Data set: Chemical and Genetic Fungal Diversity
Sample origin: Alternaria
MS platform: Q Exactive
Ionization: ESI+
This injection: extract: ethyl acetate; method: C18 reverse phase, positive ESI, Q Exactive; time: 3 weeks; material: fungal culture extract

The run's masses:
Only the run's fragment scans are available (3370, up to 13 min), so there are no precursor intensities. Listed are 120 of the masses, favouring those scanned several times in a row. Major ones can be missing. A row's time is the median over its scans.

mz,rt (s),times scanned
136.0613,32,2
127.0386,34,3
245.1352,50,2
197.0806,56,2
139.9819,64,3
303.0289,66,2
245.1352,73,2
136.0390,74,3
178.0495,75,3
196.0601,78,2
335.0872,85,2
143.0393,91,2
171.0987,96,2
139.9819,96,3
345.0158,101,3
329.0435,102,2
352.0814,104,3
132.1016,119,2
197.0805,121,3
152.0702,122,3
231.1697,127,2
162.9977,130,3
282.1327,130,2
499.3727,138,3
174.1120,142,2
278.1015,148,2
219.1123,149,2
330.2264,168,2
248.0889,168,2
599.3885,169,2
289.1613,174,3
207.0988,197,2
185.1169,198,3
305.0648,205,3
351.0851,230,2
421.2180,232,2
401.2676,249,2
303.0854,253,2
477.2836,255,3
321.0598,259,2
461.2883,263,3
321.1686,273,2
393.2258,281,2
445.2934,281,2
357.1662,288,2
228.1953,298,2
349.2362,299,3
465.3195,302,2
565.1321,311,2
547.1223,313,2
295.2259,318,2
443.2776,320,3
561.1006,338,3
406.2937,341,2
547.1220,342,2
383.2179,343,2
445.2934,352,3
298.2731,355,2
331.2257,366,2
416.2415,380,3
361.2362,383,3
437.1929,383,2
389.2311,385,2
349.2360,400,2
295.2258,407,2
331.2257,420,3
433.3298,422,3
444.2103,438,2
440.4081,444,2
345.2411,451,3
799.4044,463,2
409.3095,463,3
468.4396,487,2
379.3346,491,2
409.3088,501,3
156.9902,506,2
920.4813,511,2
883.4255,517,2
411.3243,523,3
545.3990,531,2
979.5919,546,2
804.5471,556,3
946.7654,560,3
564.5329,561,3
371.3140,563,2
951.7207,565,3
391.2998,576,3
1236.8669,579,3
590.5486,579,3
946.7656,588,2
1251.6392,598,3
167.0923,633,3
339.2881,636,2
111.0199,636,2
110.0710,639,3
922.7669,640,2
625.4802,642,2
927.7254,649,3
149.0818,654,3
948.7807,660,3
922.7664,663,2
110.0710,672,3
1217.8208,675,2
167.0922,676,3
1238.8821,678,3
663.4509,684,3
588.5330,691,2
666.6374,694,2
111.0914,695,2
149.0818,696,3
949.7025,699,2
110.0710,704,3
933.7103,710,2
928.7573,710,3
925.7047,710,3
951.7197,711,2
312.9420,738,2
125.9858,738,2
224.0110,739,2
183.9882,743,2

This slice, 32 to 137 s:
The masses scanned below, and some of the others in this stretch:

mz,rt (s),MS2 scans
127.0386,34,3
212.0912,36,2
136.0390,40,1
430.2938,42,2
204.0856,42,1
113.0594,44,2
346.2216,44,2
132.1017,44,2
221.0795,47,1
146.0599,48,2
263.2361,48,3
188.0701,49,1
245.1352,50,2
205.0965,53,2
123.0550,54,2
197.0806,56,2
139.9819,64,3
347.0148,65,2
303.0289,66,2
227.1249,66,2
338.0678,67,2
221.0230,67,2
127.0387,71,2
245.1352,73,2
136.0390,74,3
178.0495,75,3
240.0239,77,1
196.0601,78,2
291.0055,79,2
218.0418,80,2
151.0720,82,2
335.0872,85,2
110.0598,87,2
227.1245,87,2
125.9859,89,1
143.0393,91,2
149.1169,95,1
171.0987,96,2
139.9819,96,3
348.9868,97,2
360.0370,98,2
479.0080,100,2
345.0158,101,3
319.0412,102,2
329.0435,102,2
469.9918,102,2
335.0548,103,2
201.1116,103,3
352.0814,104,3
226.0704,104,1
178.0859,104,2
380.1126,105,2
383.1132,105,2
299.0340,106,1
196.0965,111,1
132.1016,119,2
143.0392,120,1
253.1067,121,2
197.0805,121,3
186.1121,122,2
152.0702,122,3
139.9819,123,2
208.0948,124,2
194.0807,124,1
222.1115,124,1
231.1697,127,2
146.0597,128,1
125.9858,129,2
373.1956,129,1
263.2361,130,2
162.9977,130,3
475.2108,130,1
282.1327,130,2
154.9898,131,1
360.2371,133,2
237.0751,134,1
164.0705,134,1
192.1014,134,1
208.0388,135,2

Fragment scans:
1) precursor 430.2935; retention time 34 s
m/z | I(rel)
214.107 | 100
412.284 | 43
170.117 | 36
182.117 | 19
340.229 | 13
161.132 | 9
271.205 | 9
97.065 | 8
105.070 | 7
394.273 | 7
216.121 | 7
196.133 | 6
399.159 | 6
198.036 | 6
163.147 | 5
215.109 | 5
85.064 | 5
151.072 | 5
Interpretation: [M+H]+ of C26H39NO4; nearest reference CCC(C)c1c(O)c(C(=O)C2C3C(C)CC(C)CC3C=CC2C2(C)OC2C)c(O)n1C, or a close isomer.
Peak formulas, by exact mass:
- 97.065 C6H9O+
- 105.070 C8H9+
- 161.132 C12H17+
- 163.147 C12H19+
- 170.117 C9H16NO2+
- 182.117 C10H16NO2+
- 196.133 C11H18NO2+
- 214.107 C10H16NO4+
- 394.273 C26H36NO2+ loss of 2 H2O
- 412.284 C26H38NO3+ loss of H2O

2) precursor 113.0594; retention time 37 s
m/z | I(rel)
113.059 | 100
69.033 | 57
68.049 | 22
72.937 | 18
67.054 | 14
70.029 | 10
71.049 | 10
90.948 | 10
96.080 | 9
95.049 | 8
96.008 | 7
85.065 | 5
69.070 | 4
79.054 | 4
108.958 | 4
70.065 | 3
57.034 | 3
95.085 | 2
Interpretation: Ion formula C6H9O2+; adduct and structure open. (p = 1.00).
Peak formulas, by exact mass:
- 57.034 C3H5O+ loss of C3H4O
- 67.054 C5H7+ loss of CH2O2
- 69.033 C4H5O+ loss of C2H4O
- 69.070 C5H9+ loss of CO2
- 71.049 C4H7O+ loss of C2H2O
- 85.065 C5H9O+ loss of CO
- 95.049 C6H7O+ loss of H2O
- 113.059 C6H9O2+ (precursor)
Ranked candidates for C6H10O3 [M+H-H2O]+:
- (Hydroxyethyl)methacrylate, C=C(C)C(=O)OCCO 14%
- other 86%

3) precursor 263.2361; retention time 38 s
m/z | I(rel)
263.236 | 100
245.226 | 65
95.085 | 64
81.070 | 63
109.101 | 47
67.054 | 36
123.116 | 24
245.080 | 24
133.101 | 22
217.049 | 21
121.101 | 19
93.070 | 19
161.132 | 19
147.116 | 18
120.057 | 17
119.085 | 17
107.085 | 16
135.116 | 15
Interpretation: Ion formula C18H31O+; adduct and structure open. (p = 1.00). Likely class: Fatty Acyls.
Peak formulas, by exact mass:
- 67.054 C5H7+
- 81.070 C6H9+
- 93.070 C7H9+
- 95.085 C7H11+
- 107.085 C8H11+
- 109.101 C8H13+
- 119.085 C9H11+
- 121.101 C9H13+
- 123.116 C9H15+
- 133.101 C10H13+
- 135.116 C10H15+
- 147.116 C11H15+
- 161.132 C12H17+
- 245.226 C18H29+ loss of H2O
- 263.236 C18H31O+ (precursor)

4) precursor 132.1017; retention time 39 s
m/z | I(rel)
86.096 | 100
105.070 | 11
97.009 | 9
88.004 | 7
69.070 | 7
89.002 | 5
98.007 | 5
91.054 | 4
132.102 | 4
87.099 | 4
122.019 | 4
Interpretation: Likely formula C6H13NO2 ([M+H]+, ion C6H14NO2+). (p = 0.97). Likely class: Carboxylic acids and derivatives.
Peak formulas, by exact mass:
- 69.070 C5H9+ loss of CH5NO2
- 86.096 C5H12N+ loss of CH2O2
- 132.102 C6H14NO2+ (precursor)
Ranked candidates for C6H13NO2 [M+H]+:
- Leucine, CC(C)CC(N)C(=O)O 7%
- Isoleucine, CCC(C)C(N)C(=O)O 6%
- Norleucine, CCCCC(N)C(=O)O 4%
- other 83%

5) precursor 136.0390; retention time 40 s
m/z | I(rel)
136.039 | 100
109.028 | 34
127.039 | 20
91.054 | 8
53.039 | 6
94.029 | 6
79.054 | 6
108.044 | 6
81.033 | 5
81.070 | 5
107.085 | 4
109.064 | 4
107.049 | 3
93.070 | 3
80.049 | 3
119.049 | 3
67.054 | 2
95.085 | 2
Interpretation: Ion formula C7H6NO2+; adduct and structure open. (p = 0.98).
Peak formulas, by exact mass:
- 53.039 C4H5+ loss of C3HNO2
- 80.049 C5H6N+ loss of C2O2
- 81.033 C5H5O+ loss of C2HNO
- 94.029 C5H4NO+ loss of C2H2O
- 108.044 C6H6NO+ loss of CO
- 109.028 C6H5O2+ loss of HCN
- 136.039 C7H6NO2+ (precursor)

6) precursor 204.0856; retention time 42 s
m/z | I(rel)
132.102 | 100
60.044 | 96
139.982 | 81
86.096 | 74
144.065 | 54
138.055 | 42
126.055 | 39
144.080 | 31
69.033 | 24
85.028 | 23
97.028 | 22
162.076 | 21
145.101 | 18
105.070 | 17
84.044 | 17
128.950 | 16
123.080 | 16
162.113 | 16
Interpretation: Ion formula C8H14NO5+; adduct and structure open. (p = 0.91).
Peak formulas, by exact mass:
- 60.044 C2H6NO+
- 69.033 C4H5O+
- 84.044 C4H6NO+
- 85.028 C4H5O2+
- 86.096 C5H12N+
- 97.028 C5H5O2+
- 126.055 C6H8NO2+ loss of C2H6O3
- 132.102 C6H14NO2+ loss of C2O3
- 138.055 C7H8NO2+
- 144.065 C6H10NO3+ loss of C2H4O2
- 162.076 C6H12NO4+ loss of C2H2O
Ranked candidates for C8H15NO6 [M+H-H2O]+:
- N-Acetyl-glucopyranosylamine, CC(=O)NC1OC(CO)C(O)C(O)C1O 16%
- CC(=O)NC1OC(C(O)CO)C(O)C1O 3%
- other 81%

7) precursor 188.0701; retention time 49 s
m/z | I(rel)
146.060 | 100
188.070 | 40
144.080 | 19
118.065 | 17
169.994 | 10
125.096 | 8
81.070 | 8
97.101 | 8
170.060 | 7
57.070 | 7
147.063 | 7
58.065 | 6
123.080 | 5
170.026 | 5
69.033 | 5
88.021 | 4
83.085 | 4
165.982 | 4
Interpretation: Ion formula C11H10NO2+; adduct and structure open. (p = 1.00).
Peak formulas, by exact mass:
- 69.033 C4H5O+
- 118.065 C8H8N+ loss of C3H2O2
- 144.080 C10H10N+ loss of CO2
- 146.060 C9H8NO+ loss of C2H2O
- 170.060 C11H8NO+ loss of H2O
- 188.070 C11H10NO2+ (precursor)

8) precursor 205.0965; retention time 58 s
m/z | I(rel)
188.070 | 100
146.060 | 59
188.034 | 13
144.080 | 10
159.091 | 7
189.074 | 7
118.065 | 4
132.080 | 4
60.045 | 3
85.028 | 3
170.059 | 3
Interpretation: Putatively Tryptophan (C11H12N2O2, [M+H]+): NC(Cc1c[nH]c2ccccc12)C(=O)O Ambiguous: O=C(O)CNCc1c[nH]c2ccccc12 fits too. Class: Organoheterocyclic compounds / Indoles and derivatives.
Peak formulas, by exact mass:
- 118.065 C8H8N+ loss of C3H5NO2
- 132.080 C9H10N+ loss of C2H3NO2
- 144.080 C10H10N+ loss of CH3NO2
- 146.060 C9H8NO+ loss of C2H5NO
- 159.091 C10H11N2+ loss of CH2O2
- 170.059 C11H8NO+ loss of H2O + NH3
- 188.070 C11H10NO2+ loss of NH3

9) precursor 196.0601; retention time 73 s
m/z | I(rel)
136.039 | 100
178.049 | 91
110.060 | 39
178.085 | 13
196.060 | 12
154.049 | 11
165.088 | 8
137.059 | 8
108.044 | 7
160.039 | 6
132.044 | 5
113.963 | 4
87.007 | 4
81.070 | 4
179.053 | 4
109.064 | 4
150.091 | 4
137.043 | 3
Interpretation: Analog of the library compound (CC(CO)Nc1c(O)cccc1C(=O)O); mass difference -16.0313, -CH4. So [M+H]+ of C9H9NO4. The formula is firmer than the structure.
Peak formulas, by exact mass:
- 108.044 C6H6NO+ loss of C3H4O3
- 110.060 C6H8NO+ loss of C3H2O3
- 132.044 C8H6NO+ loss of CH2O2 + H2O
- 136.039 C7H6NO2+ loss of C2H4O2
- 154.049 C7H8NO3+ loss of C2H2O
- 160.039 C9H6NO2+ loss of 2 H2O
- 178.049 C9H8NO3+ loss of H2O
- 196.060 C9H10NO4+ (precursor)

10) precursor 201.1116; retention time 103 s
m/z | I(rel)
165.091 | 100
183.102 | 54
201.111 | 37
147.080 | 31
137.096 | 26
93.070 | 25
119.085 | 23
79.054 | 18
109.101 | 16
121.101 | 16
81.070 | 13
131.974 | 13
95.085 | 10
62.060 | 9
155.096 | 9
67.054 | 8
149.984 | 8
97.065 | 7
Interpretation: Ion formula C10H17O4+; adduct and structure open. (p = 1.00).
Peak formulas, by exact mass:
- 67.054 C5H7+
- 79.054 C6H7+
- 81.070 C6H9+
- 93.070 C7H9+
- 95.085 C7H11+
- 97.065 C6H9O+
- 109.101 C8H13+ loss of C2H4O4
- 119.085 C9H11+
- 121.101 C9H13+ loss of CH4O4
- 137.096 C9H13O+ loss of CH2O2 + H2O
- 147.080 C10H11O+ loss of 3 H2O
- 165.091 C10H13O2+ loss of 2 H2O
- 183.102 C10H15O3+ loss of H2O
- 201.111 C10H17O4+ (precursor)

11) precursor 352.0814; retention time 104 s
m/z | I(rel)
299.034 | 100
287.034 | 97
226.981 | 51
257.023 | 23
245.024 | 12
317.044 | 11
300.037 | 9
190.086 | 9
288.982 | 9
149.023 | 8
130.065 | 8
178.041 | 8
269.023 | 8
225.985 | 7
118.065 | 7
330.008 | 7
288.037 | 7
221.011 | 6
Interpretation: [M+NH4]+ of C13H16Cl2N2O4; a weak lead is CC(=O)Nc1ccc(C(O)C(CO)NC(=O)C(Cl)Cl)cc1 or something close to it. (p = 0.51).
Peak formulas, by exact mass:
- 118.065 C8H8N+
- 130.065 C9H8N+
- 149.023 C8H5O3+
- 178.041 C10H9ClN+
- 190.086 C11H12NO2+
- 245.024 C10H11Cl2N2O+
- 257.023 C11H11Cl2N2O+
- 269.023 C12H11Cl2N2O+
- 287.034 C12H13Cl2N2O2+
- 299.034 C13H13Cl2N2O2+ loss of 2 H2O + NH3
- 317.044 C13H15Cl2N2O3+ loss of H2O + NH3
Ranked candidates for C13H16Cl2N2O4 [M+NH4]+:
- CC(=O)Nc1ccc(C(O)C(CO)NC(=O)C(Cl)Cl)cc1 38%
- other 62%

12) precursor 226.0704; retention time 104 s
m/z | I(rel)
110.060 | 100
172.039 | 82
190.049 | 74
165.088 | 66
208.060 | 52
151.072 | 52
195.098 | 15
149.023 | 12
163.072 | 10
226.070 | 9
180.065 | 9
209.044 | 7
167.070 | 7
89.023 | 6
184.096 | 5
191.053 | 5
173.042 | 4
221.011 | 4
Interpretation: Likely formula C10H11NO5 ([M+H]+, ion C10H12NO5+). (p = 0.99).
Peak formulas, by exact mass:
- 89.023 C3H5O3+
- 110.060 C6H8NO+
- 149.023 C8H5O3+ loss of C2H7NO2
- 167.070 C9H11O3+ loss of CHNO2
- 172.039 C10H6NO2+ loss of 3 H2O
- 180.065 C9H10NO3+ loss of CH2O2
- 190.049 C10H8NO3+ loss of 2 H2O
- 208.060 C10H10NO4+ loss of H2O
- 209.044 C10H9O5+ loss of NH3
- 226.070 C10H12NO5+ (precursor)
Ranked candidates for C10H11NO5 [M+H]+:
- O=C(O)CC(O)C(=O)Nc1ccccc1O (in silico) 7%
- O=C(CC(O)C(=O)O)Nc1ccccc1O (in silico) 3%
- other 90%

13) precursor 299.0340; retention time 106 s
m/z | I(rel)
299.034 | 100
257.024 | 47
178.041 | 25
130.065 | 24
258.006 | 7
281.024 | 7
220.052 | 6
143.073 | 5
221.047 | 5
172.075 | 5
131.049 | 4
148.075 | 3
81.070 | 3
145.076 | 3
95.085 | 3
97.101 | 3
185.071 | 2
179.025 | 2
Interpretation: Elutes with scan 11, and the two masses fit one molecule, C13H16Cl2N2O4, as [M+NH4]+ there and [M+H-2H2O]+ here. So this ion is probably C13H13Cl2N2O2+.
Peak formulas, by exact mass:
- 81.070 C6H9+
- 95.085 C7H11+
- 130.065 C9H8N+
- 131.049 C9H7O+
- 143.073 C10H9N+•
- 145.076 C9H9N2+
- 148.075 C9H10NO+
- 172.075 C11H10NO+
- 178.041 C10H9ClN+
- 179.025 C10H8ClO+
- 185.071 C11H9N2O+
- 220.052 C12H11ClNO+ loss of CH2ClNO
- 221.047 C11H10ClN2O+ loss of C2H3ClO
- 257.024 C11H11Cl2N2O+ loss of C2H2O
- 281.024 C13H11Cl2N2O+ loss of H2O
- 299.034 C13H13Cl2N2O2+ (precursor)

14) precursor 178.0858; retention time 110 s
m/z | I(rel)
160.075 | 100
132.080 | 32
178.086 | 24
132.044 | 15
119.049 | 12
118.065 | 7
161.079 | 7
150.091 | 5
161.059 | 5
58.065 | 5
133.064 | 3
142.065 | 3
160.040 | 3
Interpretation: Ion formula C10H12NO2+; adduct and structure open. (p = 1.00).
Peak formulas, by exact mass:
- 58.065 C3H8N+
- 118.065 C8H8N+ loss of C2H4O2
- 119.049 C8H7O+ loss of C2H5NO
- 132.044 C8H6NO+ loss of C2H6O
- 132.080 C9H10N+ loss of CH2O2
- 150.091 C9H12NO+ loss of CO
- 160.075 C10H10NO+ loss of H2O
- 161.059 C10H9O2+ loss of NH3
- 178.086 C10H12NO2+ (precursor)

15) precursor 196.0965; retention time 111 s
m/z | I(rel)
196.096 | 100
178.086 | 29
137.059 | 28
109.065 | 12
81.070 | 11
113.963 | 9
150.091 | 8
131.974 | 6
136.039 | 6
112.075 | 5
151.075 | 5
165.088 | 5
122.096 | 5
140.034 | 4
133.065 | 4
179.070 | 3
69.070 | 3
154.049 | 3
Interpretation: Ion formula C10H14NO3+; adduct and structure open. (p = 0.99).
Peak formulas, by exact mass:
- 69.070 C5H9+
- 81.070 C6H9+
- 109.065 C7H9O+ loss of C3H5NO2
- 112.075 C6H10NO+ loss of C4H4O2
- 122.096 C8H12N+ loss of C2H2O3
- 133.065 C9H9O+ loss of CH5NO2
- 136.039 C7H6NO2+ loss of C3H8O
- 137.059 C8H9O2+ loss of C2H5NO
- 140.034 C6H6NO3+ loss of C4H8
- 150.091 C9H12NO+ loss of CH2O2
- 151.075 C9H11O2+ loss of CH3NO
- 154.049 C7H8NO3+ loss of C3H6
- 178.086 C10H12NO2+ loss of H2O
- 179.070 C10H11O3+ loss of NH3
- 196.096 C10H14NO3+ (precursor)

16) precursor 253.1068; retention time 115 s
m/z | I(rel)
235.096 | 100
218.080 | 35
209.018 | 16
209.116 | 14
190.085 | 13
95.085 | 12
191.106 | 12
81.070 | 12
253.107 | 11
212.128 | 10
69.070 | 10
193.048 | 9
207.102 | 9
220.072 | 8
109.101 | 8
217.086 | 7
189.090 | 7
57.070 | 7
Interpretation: Likely formula C13H16O5 ([M+H]+, ion C13H17O5+). (p = 0.95).
Peak formulas, by exact mass:
- 57.070 C4H9+
- 69.070 C5H9+
- 81.070 C6H9+
- 95.085 C7H11+
- 109.101 C8H13+
- 189.090 C12H13O2+ loss of CH2O2 + H2O
- 191.106 C12H15O2+ loss of CH2O3
- 193.048 C10H9O4+ loss of C3H8O
- 207.102 C12H15O3+ loss of CH2O2
- 209.116 C12H17O3+ loss of CO2
- 217.086 C13H13O3+ loss of 2 H2O
- 235.096 C13H15O4+ loss of H2O
- 253.107 C13H17O5+ (precursor)

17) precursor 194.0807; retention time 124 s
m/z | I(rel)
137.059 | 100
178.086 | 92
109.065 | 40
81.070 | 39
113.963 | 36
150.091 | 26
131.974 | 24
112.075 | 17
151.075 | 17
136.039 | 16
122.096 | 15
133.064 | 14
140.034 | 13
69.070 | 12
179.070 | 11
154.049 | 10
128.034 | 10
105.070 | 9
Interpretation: Ion formula C10H12NO3+; adduct and structure open. (p = 0.96).
Peak formulas, by exact mass:
- 69.070 C5H9+
- 81.070 C6H9+
- 105.070 C8H9+ loss of C2H3NO3
- 109.065 C7H9O+ loss of C3H3NO2
- 112.075 C6H10NO+ loss of C4H2O2
- 122.096 C8H12N+ loss of C2O3
- 128.034 C5H6NO3+ loss of C5H6
- 133.064 C9H9O+ loss of CH3NO2
- 136.039 C7H6NO2+ loss of C3H6O
- 137.059 C8H9O2+ loss of C2H3NO
- 140.034 C6H6NO3+ loss of C4H6
- 150.091 C9H12NO+ loss of CO2
- 151.075 C9H11O2+ loss of HNCO
- 154.049 C7H8NO3+ loss of C3H4

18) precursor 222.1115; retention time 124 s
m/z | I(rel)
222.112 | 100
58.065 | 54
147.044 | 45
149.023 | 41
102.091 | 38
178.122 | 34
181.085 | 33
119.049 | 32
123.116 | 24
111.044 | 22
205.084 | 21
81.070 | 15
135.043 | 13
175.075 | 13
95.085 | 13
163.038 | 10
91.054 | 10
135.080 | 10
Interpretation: Ion formula C12H16NO3+; adduct and structure open. (p = 1.00).
Peak formulas, by exact mass:
- 58.065 C3H8N+
- 81.070 C6H9+
- 91.054 C7H7+
- 95.085 C7H11+
- 102.091 C5H12NO+
- 111.044 C6H7O2+
- 119.049 C8H7O+
- 123.116 C9H15+ loss of C3HNO3
- 135.043 C8H7O2+ loss of C4H9NO
- 135.080 C9H11O+ loss of C3H5NO2
- 147.044 C9H7O2+ loss of C3H9NO
- 149.023 C8H5O3+ loss of C4H11N
- 163.038 C9H7O3+ loss of C3H9N
- 175.075 C11H11O2+ loss of CH5NO
- 178.122 C11H16NO+ loss of CO2
- 181.085 C10H13O3+ loss of C2H3N
- 205.084 C12H13O3+ loss of NH3
- 222.112 C12H16NO3+ (precursor)

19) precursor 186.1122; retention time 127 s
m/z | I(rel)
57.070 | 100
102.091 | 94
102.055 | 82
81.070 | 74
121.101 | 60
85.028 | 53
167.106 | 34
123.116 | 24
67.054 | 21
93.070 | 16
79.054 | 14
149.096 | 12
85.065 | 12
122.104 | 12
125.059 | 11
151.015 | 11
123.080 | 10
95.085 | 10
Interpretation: Likely formula C9H15NO3 ([M+H]+, ion C9H16NO3+). (p = 0.83).
Peak formulas, by exact mass:
- 57.070 C4H9+
- 67.054 C5H7+
- 79.054 C6H7+
- 81.070 C6H9+
- 85.028 C4H5O2+
- 85.065 C5H9O+
- 93.070 C7H9+ loss of C2H7NO3
- 95.085 C7H11+ loss of C2H5NO3
- 102.055 C4H8NO2+ loss of C5H8O
- 102.091 C5H12NO+ loss of C4H4O2
- 123.080 C8H11O+ loss of CH5NO2
- 125.059 C7H9O2+ loss of C2H7NO
Ranked candidates for C9H15NO3 [M+H]+:
- CC(=O)CC(=O)NC(=O)CC(C)C (in silico) 7%
- 2-methyl-N-(3-oxobutanoyl)butanamide, CCC(C)C(=O)NC(=O)CC(C)=O 6%
- N-(3-oxobutanoyl)pentanamide, CCCCC(=O)NC(=O)CC(C)=O 4%
- other 83%

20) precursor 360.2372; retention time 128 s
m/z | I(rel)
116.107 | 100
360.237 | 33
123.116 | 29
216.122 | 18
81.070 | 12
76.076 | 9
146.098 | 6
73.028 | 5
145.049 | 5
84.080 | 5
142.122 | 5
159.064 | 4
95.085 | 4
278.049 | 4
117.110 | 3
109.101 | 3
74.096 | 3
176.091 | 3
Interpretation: Likely formula C18H33NO6 ([M+H]+, ion C18H34NO6+). (p = 0.94).
Peak formulas, by exact mass:
- 73.028 C3H5O2+
- 76.076 C3H10NO+
- 81.070 C6H9+
- 84.080 C5H10N+
- 116.107 C6H14NO+
- 123.116 C9H15+
- 142.122 C8H16NO+
- 145.049 C6H9O4+
- 159.064 C7H11O4+
- 216.122 C10H18NO4+
- 360.237 C18H34NO6+ (precursor)

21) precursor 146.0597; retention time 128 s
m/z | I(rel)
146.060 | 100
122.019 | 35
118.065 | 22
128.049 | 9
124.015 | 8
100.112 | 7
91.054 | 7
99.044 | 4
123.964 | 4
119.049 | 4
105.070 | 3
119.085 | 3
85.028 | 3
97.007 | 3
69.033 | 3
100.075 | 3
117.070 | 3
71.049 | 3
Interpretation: Ion formula C9H8NO+; adduct and structure open.

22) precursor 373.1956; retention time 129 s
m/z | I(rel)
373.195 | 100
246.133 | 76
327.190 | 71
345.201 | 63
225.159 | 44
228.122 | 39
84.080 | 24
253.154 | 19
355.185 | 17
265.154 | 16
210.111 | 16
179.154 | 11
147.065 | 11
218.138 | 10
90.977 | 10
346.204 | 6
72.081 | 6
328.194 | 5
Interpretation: Ion formula C17H29N2O7+; adduct and structure open. (p = 0.99).
Peak formulas, by exact mass:
- 72.081 C4H10N+
- 84.080 C5H10N+
- 147.065 C6H11O4+
- 179.154 C11H19N2+
- 210.111 C11H16NO3+
- 218.138 C10H20NO4+
- 225.159 C12H21N2O2+
- 228.122 C11H18NO4+
- 246.133 C11H20NO5+
- 253.154 C13H21N2O3+
- 265.154 C14H21N2O3+
- 327.190 C16H27N2O5+ loss of CH2O2
- 345.201 C16H29N2O6+ loss of CO
- 355.185 C17H27N2O6+ loss of H2O
- 373.195 C17H29N2O7+ (precursor)

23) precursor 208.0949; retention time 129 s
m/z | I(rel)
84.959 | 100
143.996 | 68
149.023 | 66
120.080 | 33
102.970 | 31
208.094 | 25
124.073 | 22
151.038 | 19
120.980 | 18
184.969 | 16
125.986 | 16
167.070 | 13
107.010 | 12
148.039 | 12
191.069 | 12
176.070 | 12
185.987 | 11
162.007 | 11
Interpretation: Precursor loses NH3 to 191.069, CH4O to 176.070. Fragments with one fitting formula: 120.080 C8H10N+.

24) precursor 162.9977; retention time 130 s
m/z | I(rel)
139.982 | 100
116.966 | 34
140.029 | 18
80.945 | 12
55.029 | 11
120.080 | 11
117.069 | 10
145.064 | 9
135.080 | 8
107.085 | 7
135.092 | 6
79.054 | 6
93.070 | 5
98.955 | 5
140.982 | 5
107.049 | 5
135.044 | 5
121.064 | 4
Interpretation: Reads as inorganic or metal-containing ion. A better scan would help confirm this. (p = 0.78)

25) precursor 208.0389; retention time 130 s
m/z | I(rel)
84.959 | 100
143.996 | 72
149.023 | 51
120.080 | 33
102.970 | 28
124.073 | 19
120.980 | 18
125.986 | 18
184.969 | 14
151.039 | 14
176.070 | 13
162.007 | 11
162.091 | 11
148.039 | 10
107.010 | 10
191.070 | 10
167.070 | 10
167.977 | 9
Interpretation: Reads as inorganic or metal-containing ion. A better scan would help confirm this. (p = 0.78)

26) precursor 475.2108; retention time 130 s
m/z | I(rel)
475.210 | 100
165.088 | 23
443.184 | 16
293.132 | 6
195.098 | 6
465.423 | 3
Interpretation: Ranked ion formulas (unconfirmed): C24H36NaO6S+ 0.27.

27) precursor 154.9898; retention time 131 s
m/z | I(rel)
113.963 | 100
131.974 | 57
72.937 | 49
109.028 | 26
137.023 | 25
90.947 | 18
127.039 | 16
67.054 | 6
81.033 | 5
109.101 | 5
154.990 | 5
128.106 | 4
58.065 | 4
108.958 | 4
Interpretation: Likely iron adduct ion: FeC4H7N2O+. (p = 0.93)

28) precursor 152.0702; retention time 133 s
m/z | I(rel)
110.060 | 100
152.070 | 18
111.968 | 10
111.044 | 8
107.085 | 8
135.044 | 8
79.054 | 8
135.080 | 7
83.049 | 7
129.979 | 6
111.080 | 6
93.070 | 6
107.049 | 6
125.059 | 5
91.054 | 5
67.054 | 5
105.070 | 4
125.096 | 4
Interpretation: Tentatively Acetaminophen, CC(=O)Nc1ccc(O)cc1 (C8H9NO2, [M+H]+). (p = 0.51).
Peak formulas, by exact mass:
- 67.054 C5H7+ loss of C3H3NO2
- 79.054 C6H7+ loss of C2H3NO2
- 83.049 C5H7O+ loss of C3H3NO
- 91.054 C7H7+ loss of CH3NO2
- 93.070 C7H9+ loss of CHNO2
- 107.049 C7H7O+ loss of CH3NO
- 110.060 C6H8NO+ loss of C2H2O
- 111.044 C6H7O2+ loss of C2H3N
- 125.059 C7H9O2+ loss of HCN
- 135.044 C8H7O2+ loss of NH3
- 152.070 C8H10NO2+ (precursor)
Ranked candidates for C8H9NO2 [M+H]+:
- Acetaminophen, CC(=O)Nc1ccc(O)cc1 51%
- 3-Acetamidophenol, CC(=O)Nc1cccc(O)c1 13%
- N-(6-oxocyclohexa-1,4-dien-1-yl)acetamide, CC(=O)NC1=CCC=CC1=O 3%
- other 33%

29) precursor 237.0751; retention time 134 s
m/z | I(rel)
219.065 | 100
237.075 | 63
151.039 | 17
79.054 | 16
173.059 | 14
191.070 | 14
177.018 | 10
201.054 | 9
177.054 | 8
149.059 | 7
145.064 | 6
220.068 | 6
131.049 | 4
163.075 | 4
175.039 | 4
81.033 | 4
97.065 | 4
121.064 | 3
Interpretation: Ion formula C12H13O5+; adduct and structure open. (p = 1.00).
Peak formulas, by exact mass:
- 79.054 C6H7+
- 131.049 C9H7O+
- 145.064 C10H9O+ loss of C2H4O4
- 149.059 C9H9O2+ loss of C3H4O3
- 151.039 C8H7O3+ loss of C4H6O2
- 163.075 C10H11O2+ loss of C2H2O3
- 173.059 C11H9O2+ loss of CH2O2 + H2O
- 177.018 C9H5O4+ loss of C3H8O
- 177.054 C10H9O3+ loss of C2H4O2
- 191.070 C11H11O3+ loss of CH2O2
- 201.054 C12H9O3+ loss of 2 H2O
- 219.065 C12H11O4+ loss of H2O
- 237.075 C12H13O5+ (precursor)

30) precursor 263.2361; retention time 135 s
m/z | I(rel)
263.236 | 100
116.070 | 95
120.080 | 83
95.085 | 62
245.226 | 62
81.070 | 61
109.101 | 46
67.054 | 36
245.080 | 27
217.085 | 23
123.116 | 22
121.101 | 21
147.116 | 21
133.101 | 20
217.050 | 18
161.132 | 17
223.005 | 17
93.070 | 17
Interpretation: Precursor loses H2O to 245.226. Fragments with one fitting formula: 161.132 C12H17+, 147.116 C11H15+, 133.101 C10H13+, 123.116 C9H15+, 121.101 C9H13+, 109.101 C8H13+, 95.085 C7H11+, 93.070 C7H9+, 81.070 C6H9+, 67.054 C5H7+.

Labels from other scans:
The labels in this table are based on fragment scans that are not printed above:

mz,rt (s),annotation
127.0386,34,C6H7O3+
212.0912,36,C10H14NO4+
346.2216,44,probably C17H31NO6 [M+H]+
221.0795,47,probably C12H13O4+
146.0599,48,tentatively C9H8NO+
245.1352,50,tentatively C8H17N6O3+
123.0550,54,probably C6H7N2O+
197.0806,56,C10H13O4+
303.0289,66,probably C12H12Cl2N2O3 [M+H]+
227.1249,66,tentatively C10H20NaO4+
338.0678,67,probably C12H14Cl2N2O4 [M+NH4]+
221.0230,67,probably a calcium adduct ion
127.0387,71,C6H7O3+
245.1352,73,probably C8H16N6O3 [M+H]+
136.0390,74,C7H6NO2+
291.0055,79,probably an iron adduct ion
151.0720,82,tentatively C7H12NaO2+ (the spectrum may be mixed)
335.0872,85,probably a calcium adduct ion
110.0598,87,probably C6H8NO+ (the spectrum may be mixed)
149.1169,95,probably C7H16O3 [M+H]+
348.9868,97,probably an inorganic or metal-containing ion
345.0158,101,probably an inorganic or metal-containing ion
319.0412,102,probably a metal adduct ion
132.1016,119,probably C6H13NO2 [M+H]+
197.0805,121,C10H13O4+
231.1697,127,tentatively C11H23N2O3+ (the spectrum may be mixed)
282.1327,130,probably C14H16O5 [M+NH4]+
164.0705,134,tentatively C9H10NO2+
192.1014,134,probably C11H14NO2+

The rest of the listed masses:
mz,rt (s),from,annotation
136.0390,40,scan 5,C7H6NO2+
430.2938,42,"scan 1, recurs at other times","tentatively CCC(C)c1c(O)c(C(=O)C2C3C(C)CC(C)CC3C=CC2C2(C)OC2C)c(O)n1C or an isomer, C26H39NO4 [M+H]+ (perhaps background, or a peak's tail)"
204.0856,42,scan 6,C8H14NO5+
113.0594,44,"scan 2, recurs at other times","C6H9O2+ (perhaps background, or a peak's tail)"
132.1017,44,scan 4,probably C6H13NO2 [M+H]+
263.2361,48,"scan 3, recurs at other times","C18H31O+ (perhaps background, or a peak's tail)"
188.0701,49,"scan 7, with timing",probably [M+H-NH3]+ of the molecule that gives 205.0965 (putatively Tryptophan or an isomer)
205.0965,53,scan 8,"putatively Tryptophan or an isomer, C11H12N2O2 [M+H]+"
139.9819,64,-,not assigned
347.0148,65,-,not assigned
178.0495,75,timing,probably [M+H-H2O]+ of the molecule that gives 196.0601 (C9H9NO4)
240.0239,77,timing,probably [M+2Na-H]+ of the molecule that gives 196.0601 (C9H9NO4)
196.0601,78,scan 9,probably C9H9NO4 [M+H]+
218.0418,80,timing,probably [M+Na]+ of the molecule that gives 196.0601 (C9H9NO4)
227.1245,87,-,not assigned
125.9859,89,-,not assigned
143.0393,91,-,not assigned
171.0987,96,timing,probably [M+Na]+ of the molecule that gives 149.1169 (C7H16O3)
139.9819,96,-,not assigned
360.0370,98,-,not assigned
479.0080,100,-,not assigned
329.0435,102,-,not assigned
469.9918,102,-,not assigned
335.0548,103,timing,probably [M+H]+ of the molecule that gives 352.0814 (tentatively CC(=O)Nc1ccc(C(O)C(CO)NC(=O)C(Cl)Cl)cc1 or an isomer)
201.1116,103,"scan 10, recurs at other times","C10H17O4+ (perhaps background, or a peak's tail)"
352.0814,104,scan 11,"tentatively CC(=O)Nc1ccc(C(O)C(CO)NC(=O)C(Cl)Cl)cc1 or an isomer, C13H16Cl2N2O4 [M+NH4]+"
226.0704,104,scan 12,probably C10H11NO5 [M+H]+
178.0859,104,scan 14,C10H12NO2+
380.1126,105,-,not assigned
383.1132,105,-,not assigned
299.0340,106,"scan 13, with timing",probably [M+H-2H2O]+ of the molecule that gives 352.0814 (tentatively CC(=O)Nc1ccc(C(O)C(CO)NC(=O)C(Cl)Cl)cc1 or an isomer)
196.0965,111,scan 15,C10H14NO3+
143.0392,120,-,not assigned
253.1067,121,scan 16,probably C13H16O5 [M+H]+
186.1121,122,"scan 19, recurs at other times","probably C9H15NO3 [M+H]+ (perhaps background, or a peak's tail)"
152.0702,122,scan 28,"tentatively Acetaminophen, C8H9NO2 [M+H]+"
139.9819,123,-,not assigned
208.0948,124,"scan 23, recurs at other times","not assigned (perhaps background, or a peak's tail)"
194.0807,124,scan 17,C10H12NO3+
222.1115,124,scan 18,C12H16NO3+
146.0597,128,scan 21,probably C9H8NO+
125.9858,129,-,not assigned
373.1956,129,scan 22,C17H29N2O7+
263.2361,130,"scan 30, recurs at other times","not assigned (perhaps background, or a peak's tail)"
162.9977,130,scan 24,probably an inorganic or metal-containing ion
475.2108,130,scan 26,not assigned
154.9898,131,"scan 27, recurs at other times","probably an iron adduct ion (perhaps background, or a peak's tail)"
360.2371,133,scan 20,probably C18H33NO6 [M+H]+
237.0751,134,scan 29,C12H13O5+
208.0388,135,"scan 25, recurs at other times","probably an inorganic or metal-containing ion (perhaps background, or a peak's tail)"

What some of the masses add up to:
- At 53 s, 2 masses probably come from one molecule, putatively Tryptophan or an isomer (C11H12N2O2): 205.0965 [M+H]+ and 188.0701 [M+H-NH3]+.
- At 78 s, 4 masses probably come from one molecule, C9H9NO4: 196.0601 [M+H]+, 218.0418 [M+Na]+, 178.0495 [M+H-H2O]+ and 240.0239 [M+2Na-H]+.
- At 95 s, 2 masses probably come from one molecule, C7H16O3: 149.1169 [M+H]+ and 171.0987 [M+Na]+.
- At 104 s, 3 masses probably come from one molecule, tentatively CC(=O)Nc1ccc(C(O)C(CO)NC(=O)C(Cl)Cl)cc1 or an isomer (C13H16Cl2N2O4): 352.0814 [M+NH4]+, 335.0548 [M+H]+ and 299.0340 [M+H-2H2O]+.